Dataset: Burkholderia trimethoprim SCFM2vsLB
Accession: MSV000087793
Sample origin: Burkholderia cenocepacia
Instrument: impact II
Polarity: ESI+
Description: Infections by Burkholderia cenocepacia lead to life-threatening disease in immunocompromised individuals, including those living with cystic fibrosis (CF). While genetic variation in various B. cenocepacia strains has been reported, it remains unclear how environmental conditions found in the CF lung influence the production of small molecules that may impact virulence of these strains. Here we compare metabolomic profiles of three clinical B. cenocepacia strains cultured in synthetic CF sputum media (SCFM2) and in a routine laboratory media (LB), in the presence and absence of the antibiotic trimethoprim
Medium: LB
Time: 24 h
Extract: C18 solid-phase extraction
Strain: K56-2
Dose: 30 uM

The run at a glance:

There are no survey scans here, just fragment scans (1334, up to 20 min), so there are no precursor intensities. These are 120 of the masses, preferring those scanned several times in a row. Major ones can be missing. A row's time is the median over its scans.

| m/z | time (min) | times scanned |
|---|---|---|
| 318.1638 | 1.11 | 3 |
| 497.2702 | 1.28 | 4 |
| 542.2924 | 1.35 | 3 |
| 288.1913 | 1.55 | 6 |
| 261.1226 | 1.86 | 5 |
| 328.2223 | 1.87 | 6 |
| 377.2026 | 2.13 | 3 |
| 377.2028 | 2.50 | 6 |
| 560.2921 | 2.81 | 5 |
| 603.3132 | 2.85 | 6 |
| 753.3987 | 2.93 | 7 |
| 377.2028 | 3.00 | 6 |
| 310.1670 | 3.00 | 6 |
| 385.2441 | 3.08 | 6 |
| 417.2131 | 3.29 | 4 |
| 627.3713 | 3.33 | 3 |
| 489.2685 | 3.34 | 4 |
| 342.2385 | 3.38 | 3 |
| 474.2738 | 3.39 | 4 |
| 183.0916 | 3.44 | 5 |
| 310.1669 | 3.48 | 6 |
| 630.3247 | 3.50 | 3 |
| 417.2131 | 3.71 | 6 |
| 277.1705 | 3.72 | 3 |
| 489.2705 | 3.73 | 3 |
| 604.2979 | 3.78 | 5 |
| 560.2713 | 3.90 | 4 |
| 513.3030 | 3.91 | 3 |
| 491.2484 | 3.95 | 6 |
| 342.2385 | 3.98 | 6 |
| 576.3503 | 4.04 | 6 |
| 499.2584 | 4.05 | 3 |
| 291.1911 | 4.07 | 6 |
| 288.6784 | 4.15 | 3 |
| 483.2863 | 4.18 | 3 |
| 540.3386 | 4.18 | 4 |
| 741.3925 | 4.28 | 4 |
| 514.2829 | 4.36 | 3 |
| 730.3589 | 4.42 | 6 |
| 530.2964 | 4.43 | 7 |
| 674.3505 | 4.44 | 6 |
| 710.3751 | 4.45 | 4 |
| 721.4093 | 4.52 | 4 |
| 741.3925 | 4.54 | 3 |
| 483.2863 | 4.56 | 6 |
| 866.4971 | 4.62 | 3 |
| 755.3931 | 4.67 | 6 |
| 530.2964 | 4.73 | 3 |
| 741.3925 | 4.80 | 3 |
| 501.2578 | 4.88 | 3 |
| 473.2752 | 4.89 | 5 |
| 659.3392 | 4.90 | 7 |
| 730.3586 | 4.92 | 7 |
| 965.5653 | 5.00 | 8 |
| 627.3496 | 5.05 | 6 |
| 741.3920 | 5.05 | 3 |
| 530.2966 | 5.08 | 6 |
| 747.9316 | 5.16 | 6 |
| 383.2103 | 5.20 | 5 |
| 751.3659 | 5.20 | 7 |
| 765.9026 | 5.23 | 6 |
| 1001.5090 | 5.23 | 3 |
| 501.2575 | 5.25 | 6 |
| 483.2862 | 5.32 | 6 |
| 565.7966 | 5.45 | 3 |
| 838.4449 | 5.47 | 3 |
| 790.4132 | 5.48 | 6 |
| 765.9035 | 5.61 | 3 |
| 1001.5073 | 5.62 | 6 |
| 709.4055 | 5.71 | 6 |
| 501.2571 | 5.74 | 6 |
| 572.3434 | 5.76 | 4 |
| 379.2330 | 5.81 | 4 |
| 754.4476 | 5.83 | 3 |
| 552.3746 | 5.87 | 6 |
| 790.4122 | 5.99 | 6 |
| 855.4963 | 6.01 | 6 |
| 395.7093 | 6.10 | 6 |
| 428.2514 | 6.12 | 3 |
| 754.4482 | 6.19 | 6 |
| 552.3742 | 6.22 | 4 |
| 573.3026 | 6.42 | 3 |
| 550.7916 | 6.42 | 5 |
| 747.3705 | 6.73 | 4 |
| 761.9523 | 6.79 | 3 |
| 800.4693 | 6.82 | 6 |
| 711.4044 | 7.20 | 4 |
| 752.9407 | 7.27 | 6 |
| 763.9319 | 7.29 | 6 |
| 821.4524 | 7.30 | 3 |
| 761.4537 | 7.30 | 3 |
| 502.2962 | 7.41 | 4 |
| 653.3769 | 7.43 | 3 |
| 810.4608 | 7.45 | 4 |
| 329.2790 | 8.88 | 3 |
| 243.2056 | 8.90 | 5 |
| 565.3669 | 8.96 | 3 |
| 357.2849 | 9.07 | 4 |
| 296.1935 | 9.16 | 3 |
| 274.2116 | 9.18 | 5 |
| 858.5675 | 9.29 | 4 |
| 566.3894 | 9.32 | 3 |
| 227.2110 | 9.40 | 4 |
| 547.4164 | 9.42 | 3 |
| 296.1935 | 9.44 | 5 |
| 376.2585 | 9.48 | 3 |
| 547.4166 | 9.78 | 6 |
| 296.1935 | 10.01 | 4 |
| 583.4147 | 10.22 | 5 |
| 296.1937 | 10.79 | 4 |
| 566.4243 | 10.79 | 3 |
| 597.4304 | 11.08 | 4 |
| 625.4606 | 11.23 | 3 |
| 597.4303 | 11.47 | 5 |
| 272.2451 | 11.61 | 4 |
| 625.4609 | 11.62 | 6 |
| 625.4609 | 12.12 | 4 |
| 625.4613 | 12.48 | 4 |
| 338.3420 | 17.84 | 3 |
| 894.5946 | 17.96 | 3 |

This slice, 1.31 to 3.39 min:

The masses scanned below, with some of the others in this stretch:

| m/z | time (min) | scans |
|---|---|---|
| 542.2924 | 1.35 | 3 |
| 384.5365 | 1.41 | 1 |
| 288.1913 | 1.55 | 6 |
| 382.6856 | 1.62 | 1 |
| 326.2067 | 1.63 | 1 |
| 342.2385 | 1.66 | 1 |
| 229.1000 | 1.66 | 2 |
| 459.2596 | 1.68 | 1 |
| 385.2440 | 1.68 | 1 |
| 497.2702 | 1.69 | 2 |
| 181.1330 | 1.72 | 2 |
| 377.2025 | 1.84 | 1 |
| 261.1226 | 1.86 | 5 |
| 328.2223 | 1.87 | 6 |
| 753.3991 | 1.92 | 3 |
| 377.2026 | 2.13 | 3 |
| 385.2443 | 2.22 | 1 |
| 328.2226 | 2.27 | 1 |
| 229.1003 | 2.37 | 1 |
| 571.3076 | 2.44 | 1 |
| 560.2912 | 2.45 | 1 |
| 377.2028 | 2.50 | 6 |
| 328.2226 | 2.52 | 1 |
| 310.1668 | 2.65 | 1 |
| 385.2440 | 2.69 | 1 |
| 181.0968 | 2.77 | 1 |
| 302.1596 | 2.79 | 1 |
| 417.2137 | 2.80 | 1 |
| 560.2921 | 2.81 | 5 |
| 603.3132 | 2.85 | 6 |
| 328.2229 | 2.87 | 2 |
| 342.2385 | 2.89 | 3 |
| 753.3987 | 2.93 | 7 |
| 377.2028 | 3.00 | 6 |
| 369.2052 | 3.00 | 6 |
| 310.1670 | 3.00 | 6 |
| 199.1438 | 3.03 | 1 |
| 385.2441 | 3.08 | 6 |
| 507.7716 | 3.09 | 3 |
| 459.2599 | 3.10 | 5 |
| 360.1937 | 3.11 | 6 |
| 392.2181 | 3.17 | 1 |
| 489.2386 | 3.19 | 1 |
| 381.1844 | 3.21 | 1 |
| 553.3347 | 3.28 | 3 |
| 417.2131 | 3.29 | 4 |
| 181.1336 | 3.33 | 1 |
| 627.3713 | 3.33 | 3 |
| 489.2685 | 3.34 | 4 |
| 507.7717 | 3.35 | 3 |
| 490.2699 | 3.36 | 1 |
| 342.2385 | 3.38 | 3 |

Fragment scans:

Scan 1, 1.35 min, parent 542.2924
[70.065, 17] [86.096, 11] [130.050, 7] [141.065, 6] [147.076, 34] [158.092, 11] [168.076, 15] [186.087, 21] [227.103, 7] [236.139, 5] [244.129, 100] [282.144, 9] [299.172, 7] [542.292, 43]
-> C23H40N7O8+; most likely C23H39N7O8 as [M+H]+. No structure assigned. (p = 1.00). Class: Polypeptides.
Fragment ions:
70.065: C4H8N+
86.096: C5H12N+
130.050: C5H8NO3+
141.065: C6H9N2O2+
147.076: C5H11N2O3+
158.092: C6H12N3O2+
168.076: C7H10N3O2+
186.087: C7H12N3O3+
236.139: C12H18N3O2+
244.129: C10H18N3O4+
282.144: C13H20N3O4+
299.172: C13H23N4O4+
542.292: precursor
Chance of each structure for C23H39N7O8 [M+H]+:
CC(C)CC(NC(=O)CNC(=O)C(N)CCC(N)=O)C(=O)N1CCCC1C(=O)NC(CCC(N)=O)C(=O)O (in silico): 0.10
CCC(C)C(NC(=O)CNC(=O)C(N)CCC(N)=O)C(=O)N1CCCC1C(=O)NC(CCC(N)=O)C(=O)O (in silico): 0.03
none of these: 0.87

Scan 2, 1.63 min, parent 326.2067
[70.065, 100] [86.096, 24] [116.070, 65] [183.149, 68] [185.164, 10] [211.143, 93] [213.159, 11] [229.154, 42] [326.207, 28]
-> C16H28N3O4+; most likely C16H27N3O4 as [M+H]+. No structure assigned. (p = 1.00). Class: Carboxylic acids and derivatives.
Fragment ions:
70.065: C4H8N+
86.096: C5H12N+
116.070: C5H10NO2+
183.149: C10H19N2O+
185.164: C10H21N2O+
211.143: C11H19N2O2+
213.159: C11H21N2O2+
229.154: C11H21N2O3+ (loss of C5H7NO)
326.207: precursor
Chance of each structure for C16H27N3O4 [M+H]+:
Pro-Leu-Pro, CC(C)CC(NC(=O)C1CCCN1)C(=O)N1CCCC1C(=O)O: 0.21
Pro-Ile-Pro, CCC(C)C(NC(=O)C1CCCN1)C(=O)N1CCCC1C(=O)O: 0.18
none of these: 0.61

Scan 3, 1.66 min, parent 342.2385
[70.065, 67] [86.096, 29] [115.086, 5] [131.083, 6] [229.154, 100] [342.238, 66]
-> Tentatively diprotin A, CCC(C)C(N)C(=O)N1CCCC1C(=O)NC(C(=O)O)C(C)CC or a related isomer (C17H31N3O4, [M+H]+). (p = 0.51).
Fragment ions:
70.065: C4H8N+
86.096: C5H12N+
115.086: C5H11N2O+
229.154: C11H21N2O3+
342.238: precursor

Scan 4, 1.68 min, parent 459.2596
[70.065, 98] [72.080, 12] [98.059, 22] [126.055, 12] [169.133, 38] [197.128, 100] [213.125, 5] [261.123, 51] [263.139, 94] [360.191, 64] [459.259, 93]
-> C24H35N4O5+; most likely C24H34N4O5 as [M+H]+. No structure assigned. (p = 0.98). Class: Polypeptides.
Fragment ions:
70.065: C4H8N+
72.080: C4H10N+
98.059: C5H8NO+
126.055: C6H8NO2+
169.133: C9H17N2O+
197.128: C10H17N2O2+
261.123: C14H17N2O3+
263.139: C14H19N2O3+
360.191: C19H26N3O4+ (loss of C5H9NO)
459.259: precursor
Chance of each structure for C24H34N4O5 [M+H]+:
CC(C)C(N)C(=O)N1CCCC1C(=O)N1CCCC1C(=O)NC(Cc1ccccc1)C(=O)O (in silico): 0.22
none of these: 0.78

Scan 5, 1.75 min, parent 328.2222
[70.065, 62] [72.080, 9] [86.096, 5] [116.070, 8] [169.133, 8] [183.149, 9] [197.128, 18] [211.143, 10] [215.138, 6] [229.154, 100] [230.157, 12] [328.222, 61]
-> Ion formula C16H30N3O4+; adduct and structure open. (p = 1.00). Class: Carboxylic acids and derivatives. May be an in-source fragment.
Fragment ions:
70.065: C4H8N+
72.080: C4H10N+
86.096: C5H12N+
116.070: C5H10NO2+
169.133: C9H17N2O+
183.149: C10H19N2O+
197.128: C10H17N2O2+
211.143: C11H19N2O2+
215.138: C10H19N2O3+
229.154: C11H21N2O3+ (loss of C5H9NO)
328.222: precursor

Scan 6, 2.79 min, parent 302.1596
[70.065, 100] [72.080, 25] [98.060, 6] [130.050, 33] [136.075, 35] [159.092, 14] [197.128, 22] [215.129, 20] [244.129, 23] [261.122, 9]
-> Small ions: 159.092 C10H11N2+, 136.075 C8H10NO+, 130.050 C5H8NO3+, 98.060 C5H8NO+, 72.080 C4H10N+, 70.065 C4H8N+. Possible markers: 136.075 (tyrosine immonium), 70.065 (proline immonium). No confident formula. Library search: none.

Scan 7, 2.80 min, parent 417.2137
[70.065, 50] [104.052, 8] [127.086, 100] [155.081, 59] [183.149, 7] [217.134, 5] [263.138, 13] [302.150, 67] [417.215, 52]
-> C21H29N4O5+; most likely C21H28N4O5 as [M+H]+. No structure assigned. (p = 0.96). Class: Polypeptides.
Fragment ions:
70.065: C4H8N+
127.086: C6H11N2O+
155.081: C7H11N2O2+
183.149: C10H19N2O+
217.134: C13H17N2O+
263.138: C14H19N2O3+
302.150: C16H20N3O3+
417.215: precursor
Chance of each structure for C21H28N4O5 [M+H]+:
NCC(=O)N1CCCC1C(=O)NC(Cc1ccccc1)C(=O)N1CCCC1C(=O)O (in silico): 0.21
none of these: 0.79

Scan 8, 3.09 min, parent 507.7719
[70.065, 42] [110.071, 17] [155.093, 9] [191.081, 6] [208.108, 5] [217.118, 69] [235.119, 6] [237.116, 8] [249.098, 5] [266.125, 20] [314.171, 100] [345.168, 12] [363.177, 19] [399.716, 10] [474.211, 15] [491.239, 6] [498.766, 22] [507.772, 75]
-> Small ions: 155.093 C6H11N4O+, 110.071 C5H8N3+, 70.065 C4H8N+. Possible markers: 110.071 (histidine immonium), 70.065 (proline immonium). No confident formula. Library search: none.

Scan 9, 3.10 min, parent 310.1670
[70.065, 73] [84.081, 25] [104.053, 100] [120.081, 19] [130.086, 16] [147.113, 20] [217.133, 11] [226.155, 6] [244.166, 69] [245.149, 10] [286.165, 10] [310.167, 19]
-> Small ions: 130.086 C6H12NO2+, 120.081 C8H10N+, 84.081 C5H10N+, 70.065 C4H8N+. Possible markers: 120.081 (phenylalanine immonium), 84.081 (lysine or pipecolate immonium), 70.065 (proline immonium). Candidate ion formulas, none certain: C13H28NO5S+, score 0.25. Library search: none.

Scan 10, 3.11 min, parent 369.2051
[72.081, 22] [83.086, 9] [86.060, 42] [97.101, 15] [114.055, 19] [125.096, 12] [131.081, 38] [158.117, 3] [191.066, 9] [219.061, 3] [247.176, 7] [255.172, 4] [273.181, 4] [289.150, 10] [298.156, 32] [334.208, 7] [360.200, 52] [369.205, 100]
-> Small ions: 158.117 C8H16NO2+, 131.081 C5H11N2O2+, 125.096 C8H13O+, 114.055 C5H8NO2+, 97.101 C7H13+, 86.060 C4H8NO+, 83.086 C6H11+, 72.081 C4H10N+. No confident formula. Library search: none.

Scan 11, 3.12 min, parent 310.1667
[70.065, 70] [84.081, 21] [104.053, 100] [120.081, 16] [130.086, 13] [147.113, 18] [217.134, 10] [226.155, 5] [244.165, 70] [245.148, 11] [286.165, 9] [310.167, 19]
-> Small ions: 130.086 C6H12NO2+, 120.081 C8H10N+, 84.081 C5H10N+, 70.065 C4H8N+. Possible markers: 120.081 (phenylalanine immonium), 84.081 (lysine or pipecolate immonium), 70.065 (proline immonium). No confident formula. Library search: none.

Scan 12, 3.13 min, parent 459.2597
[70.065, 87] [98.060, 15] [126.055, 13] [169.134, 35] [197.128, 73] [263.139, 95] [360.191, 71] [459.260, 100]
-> C24H35N4O5+; most likely C24H34N4O5 as [M+H]+. No structure assigned. (p = 0.99). Class: Polypeptides.
Fragment ions:
70.065: C4H8N+
98.060: C5H8NO+
126.055: C6H8NO2+
169.134: C9H17N2O+
197.128: C10H17N2O2+
263.139: C14H19N2O3+
360.191: C19H26N3O4+ (loss of C5H9NO)
459.260: precursor
Chance of each structure for C24H34N4O5 [M+H]+:
CC(C)C(N)C(=O)N1CCCC1C(=O)N1CCCC1C(=O)NC(Cc1ccccc1)C(=O)O (in silico): 0.22
none of these: 0.78

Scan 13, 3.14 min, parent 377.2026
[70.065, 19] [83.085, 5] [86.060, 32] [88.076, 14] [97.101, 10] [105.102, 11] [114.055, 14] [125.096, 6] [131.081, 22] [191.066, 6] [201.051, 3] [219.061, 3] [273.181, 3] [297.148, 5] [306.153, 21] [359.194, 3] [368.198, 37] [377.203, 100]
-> Small ions: 131.081 C5H11N2O2+, 125.096 C8H13O+, 114.055 C5H8NO2+, 105.102 C4H13N2O+, 97.101 C7H13+, 88.076 C4H10NO+, 86.060 C4H8NO+, 83.085 C6H11+, 70.065 C4H8N+. Possible markers: 70.065 (proline immonium). No confident formula. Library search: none.

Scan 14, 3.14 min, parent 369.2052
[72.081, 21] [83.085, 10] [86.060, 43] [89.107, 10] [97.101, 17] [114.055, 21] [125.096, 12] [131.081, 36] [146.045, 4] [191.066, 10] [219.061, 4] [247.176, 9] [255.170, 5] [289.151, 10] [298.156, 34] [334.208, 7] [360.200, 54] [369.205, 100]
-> Small ions: 146.045 C5H8NO4+, 131.081 C5H11N2O2+, 125.096 C8H13O+, 114.055 C5H8NO2+, 97.101 C7H13+, 89.107 C4H13N2+, 86.060 C4H8NO+, 83.085 C6H11+, 72.081 C4H10N+. No confident formula. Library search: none.

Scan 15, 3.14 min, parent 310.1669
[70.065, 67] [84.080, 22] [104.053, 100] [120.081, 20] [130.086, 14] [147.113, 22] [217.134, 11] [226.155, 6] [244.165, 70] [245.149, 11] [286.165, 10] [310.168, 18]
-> Small ions: 130.086 C6H12NO2+, 120.081 C8H10N+, 84.080 C5H10N+, 70.065 C4H8N+. Possible markers: 120.081 (phenylalanine immonium), 84.080 (lysine or pipecolate immonium), 70.065 (proline immonium). No confident formula. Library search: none.

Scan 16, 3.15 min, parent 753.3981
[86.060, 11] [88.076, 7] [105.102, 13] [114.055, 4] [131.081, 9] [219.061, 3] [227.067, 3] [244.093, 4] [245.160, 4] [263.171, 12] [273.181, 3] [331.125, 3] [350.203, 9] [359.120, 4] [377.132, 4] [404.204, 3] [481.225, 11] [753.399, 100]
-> Small ions: 131.081 C5H11N2O2+, 114.055 C5H8NO2+, 105.102 C4H13N2O+, 88.076 C4H10NO+, 86.060 C4H8NO+. No confident formula. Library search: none.

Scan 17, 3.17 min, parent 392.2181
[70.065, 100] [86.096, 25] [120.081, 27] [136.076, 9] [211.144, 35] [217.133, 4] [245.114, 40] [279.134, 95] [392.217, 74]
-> Tentatively Ile-Pro-Tyr, CCC(C)C(N)C(=O)N1CCCC1C(=O)NC(Cc1ccc(O)cc1)C(=O)O or a related isomer (C20H29N3O5, [M+H]+). (p = 0.53). Class: Carboxylic acids and derivatives.
Fragment ions:
70.065: C4H8N+
86.096: C5H12N+
120.081: C8H10N+
136.076: C8H10NO+
211.144: C11H19N2O2+
217.133: C13H17N2O+
279.134: C14H19N2O4+
392.217: precursor
Chance of each structure for C20H29N3O5 [M+H]+:
Ile-Pro-Tyr, CCC(C)C(N)C(=O)N1CCCC1C(=O)NC(Cc1ccc(O)cc1)C(=O)O: 0.29
Leu-Pro-Tyr, CC(C)CC(N)C(=O)N1CCCC1C(=O)NC(Cc1ccc(O)cc1)C(=O)O: 0.15
none of these: 0.56

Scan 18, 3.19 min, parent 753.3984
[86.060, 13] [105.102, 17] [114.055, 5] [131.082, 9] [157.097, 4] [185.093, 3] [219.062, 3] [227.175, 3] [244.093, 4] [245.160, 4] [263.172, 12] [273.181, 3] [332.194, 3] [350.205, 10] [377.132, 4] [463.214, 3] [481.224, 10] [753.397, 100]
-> Small ions: 131.082 C5H11N2O2+, 114.055 C5H8NO2+, 105.102 C4H13N2O+, 86.060 C4H8NO+. No confident formula. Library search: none.

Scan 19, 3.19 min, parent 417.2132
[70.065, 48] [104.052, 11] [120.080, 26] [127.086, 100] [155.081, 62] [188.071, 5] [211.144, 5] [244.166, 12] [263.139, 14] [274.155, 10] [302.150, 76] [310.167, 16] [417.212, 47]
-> C21H29N4O5+; most likely C21H28N4O5 as [M+H]+. No structure assigned. (p = 0.97). Class: Polypeptides.
Fragment ions:
70.065: C4H8N+
120.080: C8H10N+
127.086: C6H11N2O+
155.081: C7H11N2O2+
188.071: C11H10NO2+
211.144: C11H19N2O2+
244.166: C11H22N3O3+
263.139: C14H19N2O3+
274.155: C15H20N3O2+
302.150: C16H20N3O3+
310.167: C19H22N2O2+•
417.212: precursor
Chance of each structure for C21H28N4O5 [M+H]+:
NCC(=O)N1CCCC1C(=O)NC(Cc1ccccc1)C(=O)N1CCCC1C(=O)O (in silico): 0.21
none of these: 0.79

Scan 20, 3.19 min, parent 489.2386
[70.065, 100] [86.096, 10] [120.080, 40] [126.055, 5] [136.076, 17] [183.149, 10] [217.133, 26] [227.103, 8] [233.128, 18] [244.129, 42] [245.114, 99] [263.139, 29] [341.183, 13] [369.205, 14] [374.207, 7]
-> Small ions: 136.076 C8H10NO+, 126.055 C6H8NO2+, 120.080 C8H10N+, 86.096 C5H12N+, 70.065 C4H8N+. Possible markers: 136.076 (tyrosine immonium), 120.080 (phenylalanine immonium), 70.065 (proline immonium). Candidate ion formulas, none certain: C24H38N2NaO5S+, score 0.18. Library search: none.

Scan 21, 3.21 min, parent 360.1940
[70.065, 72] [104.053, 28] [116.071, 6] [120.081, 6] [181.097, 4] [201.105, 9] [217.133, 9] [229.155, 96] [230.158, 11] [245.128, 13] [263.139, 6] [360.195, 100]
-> C16H30N3O4S+; most likely C16H29N3O4S as [M+H]+. No structure assigned. (p = 0.77).
Fragment ions:
70.065: C4H8N+
104.053: C4H10NS+
116.071: C5H10NO2+
120.081: C8H10N+
181.097: C9H13N2O2+
201.105: C9H17N2OS+
217.133: C13H17N2O+
229.155: C11H21N2O3+
245.128: C14H17N2O2+
263.139: C14H19N2O3+
360.195: precursor
Chance of each structure for C16H29N3O4S [M+H]+:
Met-Pro-Ile, CCC(C)C(NC(=O)C1CCCN1C(=O)C(N)CCSC)C(=O)O: 0.13
Met-Pro-Leu, CSCCC(N)C(=O)N1CCCC1C(=O)NC(CC(C)C)C(=O)O: 0.08
Met-Ile-Pro, CCC(C)C(NC(=O)C(N)CCSC)C(=O)N1CCCC1C(=O)O: 0.07
Met-Leu-Pro, CSCCC(N)C(=O)NC(CC(C)C)C(=O)N1CCCC1C(=O)O: 0.03
none of these: 0.69

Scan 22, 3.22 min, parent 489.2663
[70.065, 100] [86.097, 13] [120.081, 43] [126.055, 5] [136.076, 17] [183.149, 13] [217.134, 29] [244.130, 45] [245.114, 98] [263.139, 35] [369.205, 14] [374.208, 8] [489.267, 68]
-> Small ions: 136.076 C8H10NO+, 126.055 C6H8NO2+, 120.081 C8H10N+, 86.097 C5H12N+, 70.065 C4H8N+. Possible markers: 136.076 (tyrosine immonium), 120.081 (phenylalanine immonium), 70.065 (proline immonium). No confident formula. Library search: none.

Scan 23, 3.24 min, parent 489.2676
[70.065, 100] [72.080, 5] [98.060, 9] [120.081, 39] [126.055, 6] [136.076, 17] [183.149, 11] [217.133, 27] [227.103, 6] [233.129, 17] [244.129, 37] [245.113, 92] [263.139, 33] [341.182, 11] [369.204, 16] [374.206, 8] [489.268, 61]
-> C25H37N4O6+; most likely C25H36N4O6 as [M+H]+. No structure assigned. This scan alone may not settle the call. (p = 0.73).
Fragment ions:
70.065: C4H8N+
72.080: C4H10N+
98.060: C5H8NO+
120.081: C8H10N+
126.055: C6H8NO2+
136.076: C8H10NO+
183.149: C10H19N2O+
217.133: C13H17N2O+
227.103: C10H15N2O4+
233.129: C13H17N2O2+
244.129: C10H18N3O4+
245.113: C10H17N2O5+
263.139: C14H19N2O3+
341.182: C15H25N4O5+
374.206: C20H28N3O4+
489.268: precursor
Chance of each structure for C25H36N4O6 [M+H]+:
CC(C)CC(N)C(=O)N1CCCC1C(=O)NC(Cc1ccc(O)cc1)C(=O)N1CCCC1C(=O)O: 0.27
CCC(C)C(N)C(=O)N1CCCC1C(=O)NC(Cc1ccc(O)cc1)C(=O)N1CCCC1C(=O)O (in silico): 0.04
none of these: 0.69

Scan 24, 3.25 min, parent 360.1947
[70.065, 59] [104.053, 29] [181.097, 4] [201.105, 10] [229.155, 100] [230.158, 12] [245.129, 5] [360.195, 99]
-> C16H30N3O4S+; most likely C16H29N3O4S as [M+H]+. No structure assigned. (p = 0.89). Class: Carboxylic acids and derivatives.
Fragment ions:
70.065: C4H8N+
104.053: C4H10NS+
181.097: C9H13N2O2+
201.105: C9H17N2OS+
229.155: C11H21N2O3+
245.129: C14H17N2O2+
360.195: precursor
Chance of each structure for C16H29N3O4S [M+H]+:
Met-Pro-Leu, CSCCC(N)C(=O)N1CCCC1C(=O)NC(CC(C)C)C(=O)O: 0.20
Met-Pro-Ile, CCC(C)C(NC(=O)C1CCCN1C(=O)C(N)CCSC)C(=O)O: 0.17
none of these: 0.63

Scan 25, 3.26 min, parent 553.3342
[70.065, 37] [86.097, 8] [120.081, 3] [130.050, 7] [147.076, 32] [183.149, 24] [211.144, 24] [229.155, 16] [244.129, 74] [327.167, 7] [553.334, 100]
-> Tentatively CC(C)CC(N)C(=O)N1CCCC1C(=O)NC(C(=O)N1CCCC1C(=O)NC(CCC(N)=O)C(=O)O)C(C)C or a related isomer (C26H44N6O7, [M+H]+). (p = 0.53).
Fragment ions:
70.065: C4H8N+
86.097: C5H12N+
120.081: C8H10N+
130.050: C5H8NO3+
147.076: C5H11N2O3+
183.149: C10H19N2O+
211.144: C11H19N2O2+
229.155: C11H21N2O3+
244.129: C10H18N3O4+
553.334: precursor

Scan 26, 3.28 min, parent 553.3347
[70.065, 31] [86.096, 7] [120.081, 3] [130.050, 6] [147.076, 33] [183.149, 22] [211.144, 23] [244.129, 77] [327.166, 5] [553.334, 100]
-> Tentatively CC(C)CC(N)C(=O)N1CCCC1C(=O)NC(C(=O)N1CCCC1C(=O)NC(CCC(N)=O)C(=O)O)C(C)C or a related isomer (C26H44N6O7, [M+H]+). (p = 0.54).
Fragment ions:
70.065: C4H8N+
86.096: C5H12N+
120.081: C8H10N+
130.050: C5H8NO3+
147.076: C5H11N2O3+
183.149: C10H19N2O+
211.144: C11H19N2O2+
244.129: C10H18N3O4+
327.166: C14H23N4O5+
553.334: precursor

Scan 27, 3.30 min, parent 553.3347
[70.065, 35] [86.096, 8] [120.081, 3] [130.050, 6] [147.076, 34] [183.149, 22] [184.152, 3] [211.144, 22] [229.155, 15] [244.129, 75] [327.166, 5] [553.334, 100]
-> Tentatively CC(C)CC(N)C(=O)N1CCCC1C(=O)NC(C(=O)N1CCCC1C(=O)NC(CCC(N)=O)C(=O)O)C(C)C or a related isomer (C26H44N6O7, [M+H]+). (p = 0.53).
Fragment ions:
70.065: C4H8N+
86.096: C5H12N+
120.081: C8H10N+
130.050: C5H8NO3+
147.076: C5H11N2O3+
183.149: C10H19N2O+
211.144: C11H19N2O2+
229.155: C11H21N2O3+
244.129: C10H18N3O4+
327.166: C14H23N4O5+
553.334: precursor

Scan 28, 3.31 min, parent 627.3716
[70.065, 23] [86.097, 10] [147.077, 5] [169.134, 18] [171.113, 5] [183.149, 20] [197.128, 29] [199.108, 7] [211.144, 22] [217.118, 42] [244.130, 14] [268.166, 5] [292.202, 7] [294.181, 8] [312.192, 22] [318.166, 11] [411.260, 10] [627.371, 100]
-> Tentatively CCC(C)C(NC(=O)C1CCCN1C(=O)C(N)C(C)C)C(=O)NC(C(=O)N1CCCC1C(=O)NC(C(=O)O)C(C)O)C(C)O or a related isomer (C29H50N6O9, [M+H]+). (p = 0.52). Class: Polypeptides.
Fragment ions:
70.065: C4H8N+
86.097: C5H12N+
147.077: C5H11N2O3+
169.134: C9H17N2O+
171.113: C8H15N2O2+
183.149: C10H19N2O+
197.128: C10H17N2O2+
199.108: C9H15N2O3+
211.144: C11H19N2O2+
268.166: C13H22N3O3+
292.202: C16H26N3O2+
294.181: C15H24N3O3+
312.192: C15H26N3O4+
318.166: C13H24N3O6+
411.260: C20H35N4O5+
627.371: precursor
Chance of each structure for C29H50N6O9 [M+H]+:
CCC(C)C(NC(=O)C1CCCN1C(=O)C(N)C(C)C)C(=O)NC(C(=O)N1CCCC1C(=O)NC(C(=O)O)C(C)O)C(C)O: 0.12
CC(C)CC(NC(=O)C1CCCN1C(=O)C(N)C(C)C)C(=O)NC(C(=O)N1CCCC1C(=O)NC(C(=O)O)C(C)O)C(C)O (in silico): 0.03
none of these: 0.85

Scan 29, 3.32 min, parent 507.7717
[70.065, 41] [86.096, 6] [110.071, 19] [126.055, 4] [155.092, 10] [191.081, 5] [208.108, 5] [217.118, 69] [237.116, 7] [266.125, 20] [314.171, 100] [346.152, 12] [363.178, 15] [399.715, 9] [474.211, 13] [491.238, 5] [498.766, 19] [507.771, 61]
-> Small ions: 155.092 C6H11N4O+, 110.071 C5H8N3+, 86.096 C5H12N+, 70.065 C4H8N+. Possible markers: 110.071 (histidine immonium), 70.065 (proline immonium). No confident formula. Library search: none.

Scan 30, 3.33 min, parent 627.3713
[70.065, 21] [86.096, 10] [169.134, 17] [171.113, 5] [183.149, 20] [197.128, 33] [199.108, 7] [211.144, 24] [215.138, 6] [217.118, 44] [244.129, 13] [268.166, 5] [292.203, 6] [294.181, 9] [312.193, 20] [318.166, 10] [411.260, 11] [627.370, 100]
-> Tentatively CCC(C)C(NC(=O)C1CCCN1C(=O)C(N)C(C)C)C(=O)NC(C(=O)N1CCCC1C(=O)NC(C(=O)O)C(C)O)C(C)O or a related isomer (C29H50N6O9, [M+H]+). (p = 0.52). Class: Polypeptides.
Fragment ions:
70.065: C4H8N+
86.096: C5H12N+
169.134: C9H17N2O+
171.113: C8H15N2O2+
183.149: C10H19N2O+
197.128: C10H17N2O2+
199.108: C9H15N2O3+
211.144: C11H19N2O2+
215.138: C10H19N2O3+
244.129: C10H18N3O4+
268.166: C13H22N3O3+
292.203: C16H26N3O2+
294.181: C15H24N3O3+
318.166: C13H24N3O6+
627.370: precursor
Chance of each structure for C29H50N6O9 [M+H]+:
CCC(C)C(NC(=O)C1CCCN1C(=O)C(N)C(C)C)C(=O)NC(C(=O)N1CCCC1C(=O)NC(C(=O)O)C(C)O)C(C)O: 0.12
CC(C)CC(NC(=O)C1CCCN1C(=O)C(N)C(C)C)C(=O)NC(C(=O)N1CCCC1C(=O)NC(C(=O)O)C(C)O)C(C)O (in silico): 0.03
none of these: 0.85

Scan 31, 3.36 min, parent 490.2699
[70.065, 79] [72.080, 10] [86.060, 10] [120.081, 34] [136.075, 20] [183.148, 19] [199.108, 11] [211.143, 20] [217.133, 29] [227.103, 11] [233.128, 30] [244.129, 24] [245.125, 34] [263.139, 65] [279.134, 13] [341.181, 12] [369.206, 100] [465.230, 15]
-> Small ions: 136.075 C8H10NO+, 120.081 C8H10N+, 86.060 C4H8NO+, 72.080 C4H10N+, 70.065 C4H8N+. Possible markers: 136.075 (tyrosine immonium), 120.081 (phenylalanine immonium), 70.065 (proline immonium). No confident formula. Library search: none.

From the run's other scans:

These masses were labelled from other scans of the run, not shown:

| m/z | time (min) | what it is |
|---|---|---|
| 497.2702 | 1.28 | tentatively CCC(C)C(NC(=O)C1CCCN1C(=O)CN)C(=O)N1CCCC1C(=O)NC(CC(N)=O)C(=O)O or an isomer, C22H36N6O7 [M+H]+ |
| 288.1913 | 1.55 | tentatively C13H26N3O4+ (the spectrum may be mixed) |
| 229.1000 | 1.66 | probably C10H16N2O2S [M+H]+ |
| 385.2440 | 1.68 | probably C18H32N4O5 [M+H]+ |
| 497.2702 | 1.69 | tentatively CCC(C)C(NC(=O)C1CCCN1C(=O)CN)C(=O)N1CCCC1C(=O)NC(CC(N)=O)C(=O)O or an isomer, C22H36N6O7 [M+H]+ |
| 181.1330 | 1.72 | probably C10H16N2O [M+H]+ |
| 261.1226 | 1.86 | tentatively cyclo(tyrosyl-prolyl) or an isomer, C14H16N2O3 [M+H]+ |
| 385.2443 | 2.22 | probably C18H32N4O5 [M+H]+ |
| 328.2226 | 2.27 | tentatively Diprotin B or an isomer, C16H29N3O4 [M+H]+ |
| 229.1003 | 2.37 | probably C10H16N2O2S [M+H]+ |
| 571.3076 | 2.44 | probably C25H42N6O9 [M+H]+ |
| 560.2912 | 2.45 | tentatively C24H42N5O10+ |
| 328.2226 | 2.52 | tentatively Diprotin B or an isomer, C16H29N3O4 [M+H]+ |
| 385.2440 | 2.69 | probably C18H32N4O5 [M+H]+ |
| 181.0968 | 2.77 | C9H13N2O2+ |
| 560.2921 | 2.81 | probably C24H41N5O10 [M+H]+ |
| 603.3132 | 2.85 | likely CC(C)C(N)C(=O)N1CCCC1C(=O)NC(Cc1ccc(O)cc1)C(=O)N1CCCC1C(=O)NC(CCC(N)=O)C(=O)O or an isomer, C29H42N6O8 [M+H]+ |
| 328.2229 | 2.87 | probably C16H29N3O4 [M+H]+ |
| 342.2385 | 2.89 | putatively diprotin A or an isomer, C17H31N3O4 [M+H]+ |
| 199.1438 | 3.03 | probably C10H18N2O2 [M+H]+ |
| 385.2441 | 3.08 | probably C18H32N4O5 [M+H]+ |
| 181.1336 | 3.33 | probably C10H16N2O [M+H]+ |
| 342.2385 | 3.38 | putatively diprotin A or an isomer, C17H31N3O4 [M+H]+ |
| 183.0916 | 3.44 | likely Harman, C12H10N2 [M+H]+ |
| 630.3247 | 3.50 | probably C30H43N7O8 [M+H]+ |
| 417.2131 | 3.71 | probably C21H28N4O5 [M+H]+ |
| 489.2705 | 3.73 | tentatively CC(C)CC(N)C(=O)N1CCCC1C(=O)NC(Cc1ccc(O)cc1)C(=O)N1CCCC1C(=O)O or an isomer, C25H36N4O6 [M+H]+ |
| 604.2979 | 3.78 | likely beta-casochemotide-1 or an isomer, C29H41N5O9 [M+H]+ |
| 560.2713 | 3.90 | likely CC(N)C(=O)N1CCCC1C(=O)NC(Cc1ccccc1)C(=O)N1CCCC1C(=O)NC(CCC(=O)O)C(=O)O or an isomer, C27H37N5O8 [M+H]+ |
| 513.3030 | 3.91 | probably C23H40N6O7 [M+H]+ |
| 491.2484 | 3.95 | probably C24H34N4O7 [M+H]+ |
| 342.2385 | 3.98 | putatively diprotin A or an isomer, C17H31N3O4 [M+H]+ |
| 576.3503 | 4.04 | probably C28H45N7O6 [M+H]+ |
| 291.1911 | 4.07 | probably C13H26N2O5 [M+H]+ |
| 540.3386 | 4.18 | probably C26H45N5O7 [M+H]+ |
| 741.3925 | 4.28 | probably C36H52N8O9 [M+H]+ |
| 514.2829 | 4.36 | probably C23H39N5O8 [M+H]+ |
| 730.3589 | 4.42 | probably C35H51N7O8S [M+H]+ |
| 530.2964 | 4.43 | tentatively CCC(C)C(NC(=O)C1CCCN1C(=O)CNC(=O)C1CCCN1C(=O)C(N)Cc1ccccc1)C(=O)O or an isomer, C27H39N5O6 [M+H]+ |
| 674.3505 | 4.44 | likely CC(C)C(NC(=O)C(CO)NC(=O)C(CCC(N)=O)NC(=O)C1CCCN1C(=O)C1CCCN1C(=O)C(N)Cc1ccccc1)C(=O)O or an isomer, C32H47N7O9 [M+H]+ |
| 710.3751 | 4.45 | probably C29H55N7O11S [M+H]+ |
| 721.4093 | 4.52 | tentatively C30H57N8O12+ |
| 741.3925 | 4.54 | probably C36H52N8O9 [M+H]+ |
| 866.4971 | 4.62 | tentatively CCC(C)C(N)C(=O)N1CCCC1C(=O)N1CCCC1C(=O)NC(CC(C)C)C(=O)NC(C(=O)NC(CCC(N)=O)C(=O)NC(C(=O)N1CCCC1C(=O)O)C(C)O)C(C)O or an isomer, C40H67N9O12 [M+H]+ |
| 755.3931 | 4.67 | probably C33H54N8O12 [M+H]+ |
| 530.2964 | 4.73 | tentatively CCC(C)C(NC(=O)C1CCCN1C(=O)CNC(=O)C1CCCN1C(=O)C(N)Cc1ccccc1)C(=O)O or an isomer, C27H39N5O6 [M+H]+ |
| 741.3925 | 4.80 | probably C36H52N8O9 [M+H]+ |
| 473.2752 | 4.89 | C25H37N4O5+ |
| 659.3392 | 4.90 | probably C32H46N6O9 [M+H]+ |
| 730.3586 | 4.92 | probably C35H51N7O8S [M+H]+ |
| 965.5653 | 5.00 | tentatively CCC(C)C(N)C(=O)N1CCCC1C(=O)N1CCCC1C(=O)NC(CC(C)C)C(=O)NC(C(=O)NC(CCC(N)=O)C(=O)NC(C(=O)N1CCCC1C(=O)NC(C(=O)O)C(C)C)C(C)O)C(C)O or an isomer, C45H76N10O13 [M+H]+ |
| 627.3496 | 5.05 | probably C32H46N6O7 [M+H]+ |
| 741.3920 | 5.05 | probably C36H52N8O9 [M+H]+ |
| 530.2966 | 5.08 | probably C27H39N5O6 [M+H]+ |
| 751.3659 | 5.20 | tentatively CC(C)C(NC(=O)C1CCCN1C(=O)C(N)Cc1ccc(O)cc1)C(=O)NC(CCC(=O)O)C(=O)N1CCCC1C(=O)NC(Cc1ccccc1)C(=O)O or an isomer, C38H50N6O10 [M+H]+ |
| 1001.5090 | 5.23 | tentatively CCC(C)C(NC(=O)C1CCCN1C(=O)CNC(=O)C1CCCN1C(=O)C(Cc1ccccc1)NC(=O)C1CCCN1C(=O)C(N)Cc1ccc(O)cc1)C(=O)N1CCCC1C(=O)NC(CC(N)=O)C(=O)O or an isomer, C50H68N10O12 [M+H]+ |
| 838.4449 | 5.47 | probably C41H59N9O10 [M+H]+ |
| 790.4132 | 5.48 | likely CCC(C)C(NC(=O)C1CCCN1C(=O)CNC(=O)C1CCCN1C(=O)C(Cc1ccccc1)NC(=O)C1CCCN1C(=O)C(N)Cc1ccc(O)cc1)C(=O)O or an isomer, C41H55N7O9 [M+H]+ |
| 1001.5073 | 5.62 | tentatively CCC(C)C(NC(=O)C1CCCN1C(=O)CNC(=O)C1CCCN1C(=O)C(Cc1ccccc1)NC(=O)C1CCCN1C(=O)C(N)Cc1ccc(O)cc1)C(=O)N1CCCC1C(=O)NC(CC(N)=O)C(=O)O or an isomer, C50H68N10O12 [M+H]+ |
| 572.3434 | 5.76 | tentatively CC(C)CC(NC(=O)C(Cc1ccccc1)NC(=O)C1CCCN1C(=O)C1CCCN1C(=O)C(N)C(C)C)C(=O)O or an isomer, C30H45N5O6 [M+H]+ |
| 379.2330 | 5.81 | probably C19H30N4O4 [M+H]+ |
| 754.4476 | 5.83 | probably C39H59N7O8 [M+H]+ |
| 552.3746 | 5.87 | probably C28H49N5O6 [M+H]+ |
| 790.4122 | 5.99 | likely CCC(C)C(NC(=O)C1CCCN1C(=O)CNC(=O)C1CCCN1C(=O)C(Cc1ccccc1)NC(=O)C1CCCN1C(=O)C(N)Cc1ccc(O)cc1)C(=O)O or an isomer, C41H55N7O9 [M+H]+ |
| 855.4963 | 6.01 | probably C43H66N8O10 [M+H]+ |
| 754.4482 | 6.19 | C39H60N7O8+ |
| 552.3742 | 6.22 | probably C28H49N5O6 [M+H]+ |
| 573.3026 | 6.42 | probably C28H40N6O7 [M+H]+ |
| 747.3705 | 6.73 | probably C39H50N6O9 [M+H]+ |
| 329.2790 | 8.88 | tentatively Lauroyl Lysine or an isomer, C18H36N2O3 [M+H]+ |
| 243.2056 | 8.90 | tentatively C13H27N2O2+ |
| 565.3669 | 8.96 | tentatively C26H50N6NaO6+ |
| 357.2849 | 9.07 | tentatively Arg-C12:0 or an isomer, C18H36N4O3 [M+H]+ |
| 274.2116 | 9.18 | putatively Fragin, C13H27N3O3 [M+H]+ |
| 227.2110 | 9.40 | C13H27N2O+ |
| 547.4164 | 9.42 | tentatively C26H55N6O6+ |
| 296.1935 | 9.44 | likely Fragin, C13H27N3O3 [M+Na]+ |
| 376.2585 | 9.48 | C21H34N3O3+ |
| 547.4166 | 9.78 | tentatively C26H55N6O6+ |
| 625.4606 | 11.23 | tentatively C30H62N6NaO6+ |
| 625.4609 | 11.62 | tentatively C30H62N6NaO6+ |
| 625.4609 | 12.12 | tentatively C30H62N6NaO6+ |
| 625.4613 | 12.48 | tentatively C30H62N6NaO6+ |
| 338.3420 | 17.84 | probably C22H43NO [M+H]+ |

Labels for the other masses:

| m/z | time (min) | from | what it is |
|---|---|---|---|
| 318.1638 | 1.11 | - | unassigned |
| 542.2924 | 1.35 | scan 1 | probably C23H39N7O8 [M+H]+ |
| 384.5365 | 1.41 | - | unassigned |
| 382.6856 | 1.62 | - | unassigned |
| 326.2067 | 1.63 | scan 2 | probably C16H27N3O4 [M+H]+ |
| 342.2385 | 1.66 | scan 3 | tentatively diprotin A or an isomer, C17H31N3O4 [M+H]+ |
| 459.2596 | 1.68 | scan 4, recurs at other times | probably C24H34N4O5 [M+H]+ (perhaps background, or a peak's tail) |
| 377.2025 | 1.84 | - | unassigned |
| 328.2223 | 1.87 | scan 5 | C16H30N3O4+ |
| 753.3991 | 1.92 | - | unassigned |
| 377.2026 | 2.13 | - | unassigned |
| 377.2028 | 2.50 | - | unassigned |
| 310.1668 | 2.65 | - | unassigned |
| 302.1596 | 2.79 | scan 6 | unassigned |
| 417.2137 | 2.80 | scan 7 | probably C21H28N4O5 [M+H]+ |
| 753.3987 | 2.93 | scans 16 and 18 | unassigned |
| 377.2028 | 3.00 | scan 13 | unassigned |
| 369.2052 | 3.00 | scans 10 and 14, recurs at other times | unassigned (perhaps background, or a peak's tail) |
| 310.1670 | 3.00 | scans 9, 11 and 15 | unassigned |
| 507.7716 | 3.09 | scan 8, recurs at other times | unassigned (perhaps background, or a peak's tail) |
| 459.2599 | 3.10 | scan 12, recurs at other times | probably C24H34N4O5 [M+H]+ (perhaps background, or a peak's tail) |
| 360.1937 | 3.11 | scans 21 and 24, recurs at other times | probably C16H29N3O4S [M+H]+ (perhaps background, or a peak's tail) |
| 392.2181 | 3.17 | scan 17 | tentatively Ile-Pro-Tyr or an isomer, C20H29N3O5 [M+H]+ |
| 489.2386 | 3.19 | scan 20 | unassigned |
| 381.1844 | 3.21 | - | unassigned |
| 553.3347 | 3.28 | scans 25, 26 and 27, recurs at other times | tentatively CC(C)CC(N)C(=O)N1CCCC1C(=O)NC(C(=O)N1CCCC1C(=O)NC(CCC(N)=O)C(=O)O)C(C)C or an isomer, C26H44N6O7 [M+H]+ (perhaps background, or a peak's tail) |
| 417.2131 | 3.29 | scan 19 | probably C21H28N4O5 [M+H]+ |
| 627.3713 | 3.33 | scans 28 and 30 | tentatively CCC(C)C(NC(=O)C1CCCN1C(=O)C(N)C(C)C)C(=O)NC(C(=O)N1CCCC1C(=O)NC(C(=O)O)C(C)O)C(C)O or an isomer, C29H50N6O9 [M+H]+ |
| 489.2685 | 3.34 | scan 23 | probably C25H36N4O6 [M+H]+ |
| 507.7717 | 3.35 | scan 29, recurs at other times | unassigned (perhaps background, or a peak's tail) |
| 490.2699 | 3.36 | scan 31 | unassigned |
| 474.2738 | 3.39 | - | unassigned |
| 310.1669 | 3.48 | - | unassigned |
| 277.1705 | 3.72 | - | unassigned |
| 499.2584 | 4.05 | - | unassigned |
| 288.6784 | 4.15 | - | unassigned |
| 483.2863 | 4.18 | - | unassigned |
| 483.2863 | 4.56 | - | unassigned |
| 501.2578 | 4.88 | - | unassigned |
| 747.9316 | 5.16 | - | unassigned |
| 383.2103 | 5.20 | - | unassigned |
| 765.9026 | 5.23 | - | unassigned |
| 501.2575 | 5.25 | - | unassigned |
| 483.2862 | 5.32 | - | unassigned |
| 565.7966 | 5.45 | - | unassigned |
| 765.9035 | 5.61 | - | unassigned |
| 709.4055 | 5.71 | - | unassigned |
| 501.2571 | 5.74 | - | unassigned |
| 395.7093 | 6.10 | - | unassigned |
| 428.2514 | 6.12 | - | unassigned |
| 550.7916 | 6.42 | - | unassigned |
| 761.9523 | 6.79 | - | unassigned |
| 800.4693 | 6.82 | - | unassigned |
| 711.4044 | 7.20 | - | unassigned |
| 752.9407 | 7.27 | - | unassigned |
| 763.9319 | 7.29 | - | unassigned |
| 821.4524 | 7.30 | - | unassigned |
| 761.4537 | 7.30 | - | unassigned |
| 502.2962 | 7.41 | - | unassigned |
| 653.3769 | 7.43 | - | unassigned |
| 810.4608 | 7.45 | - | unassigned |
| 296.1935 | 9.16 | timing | probably [M+Na]+ of the molecule that gives 274.2116 (putatively Fragin) |
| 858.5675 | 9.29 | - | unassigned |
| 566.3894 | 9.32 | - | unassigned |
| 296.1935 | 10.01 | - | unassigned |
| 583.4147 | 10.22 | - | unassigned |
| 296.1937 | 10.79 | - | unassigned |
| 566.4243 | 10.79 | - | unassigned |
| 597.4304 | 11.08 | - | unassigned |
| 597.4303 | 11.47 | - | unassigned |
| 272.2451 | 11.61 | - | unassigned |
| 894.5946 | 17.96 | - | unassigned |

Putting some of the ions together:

- At 9.18 min, 2 masses probably come from one molecule, putatively Fragin (C13H27N3O3): 274.2116 [M+H]+ and 296.1935 [M+Na]+.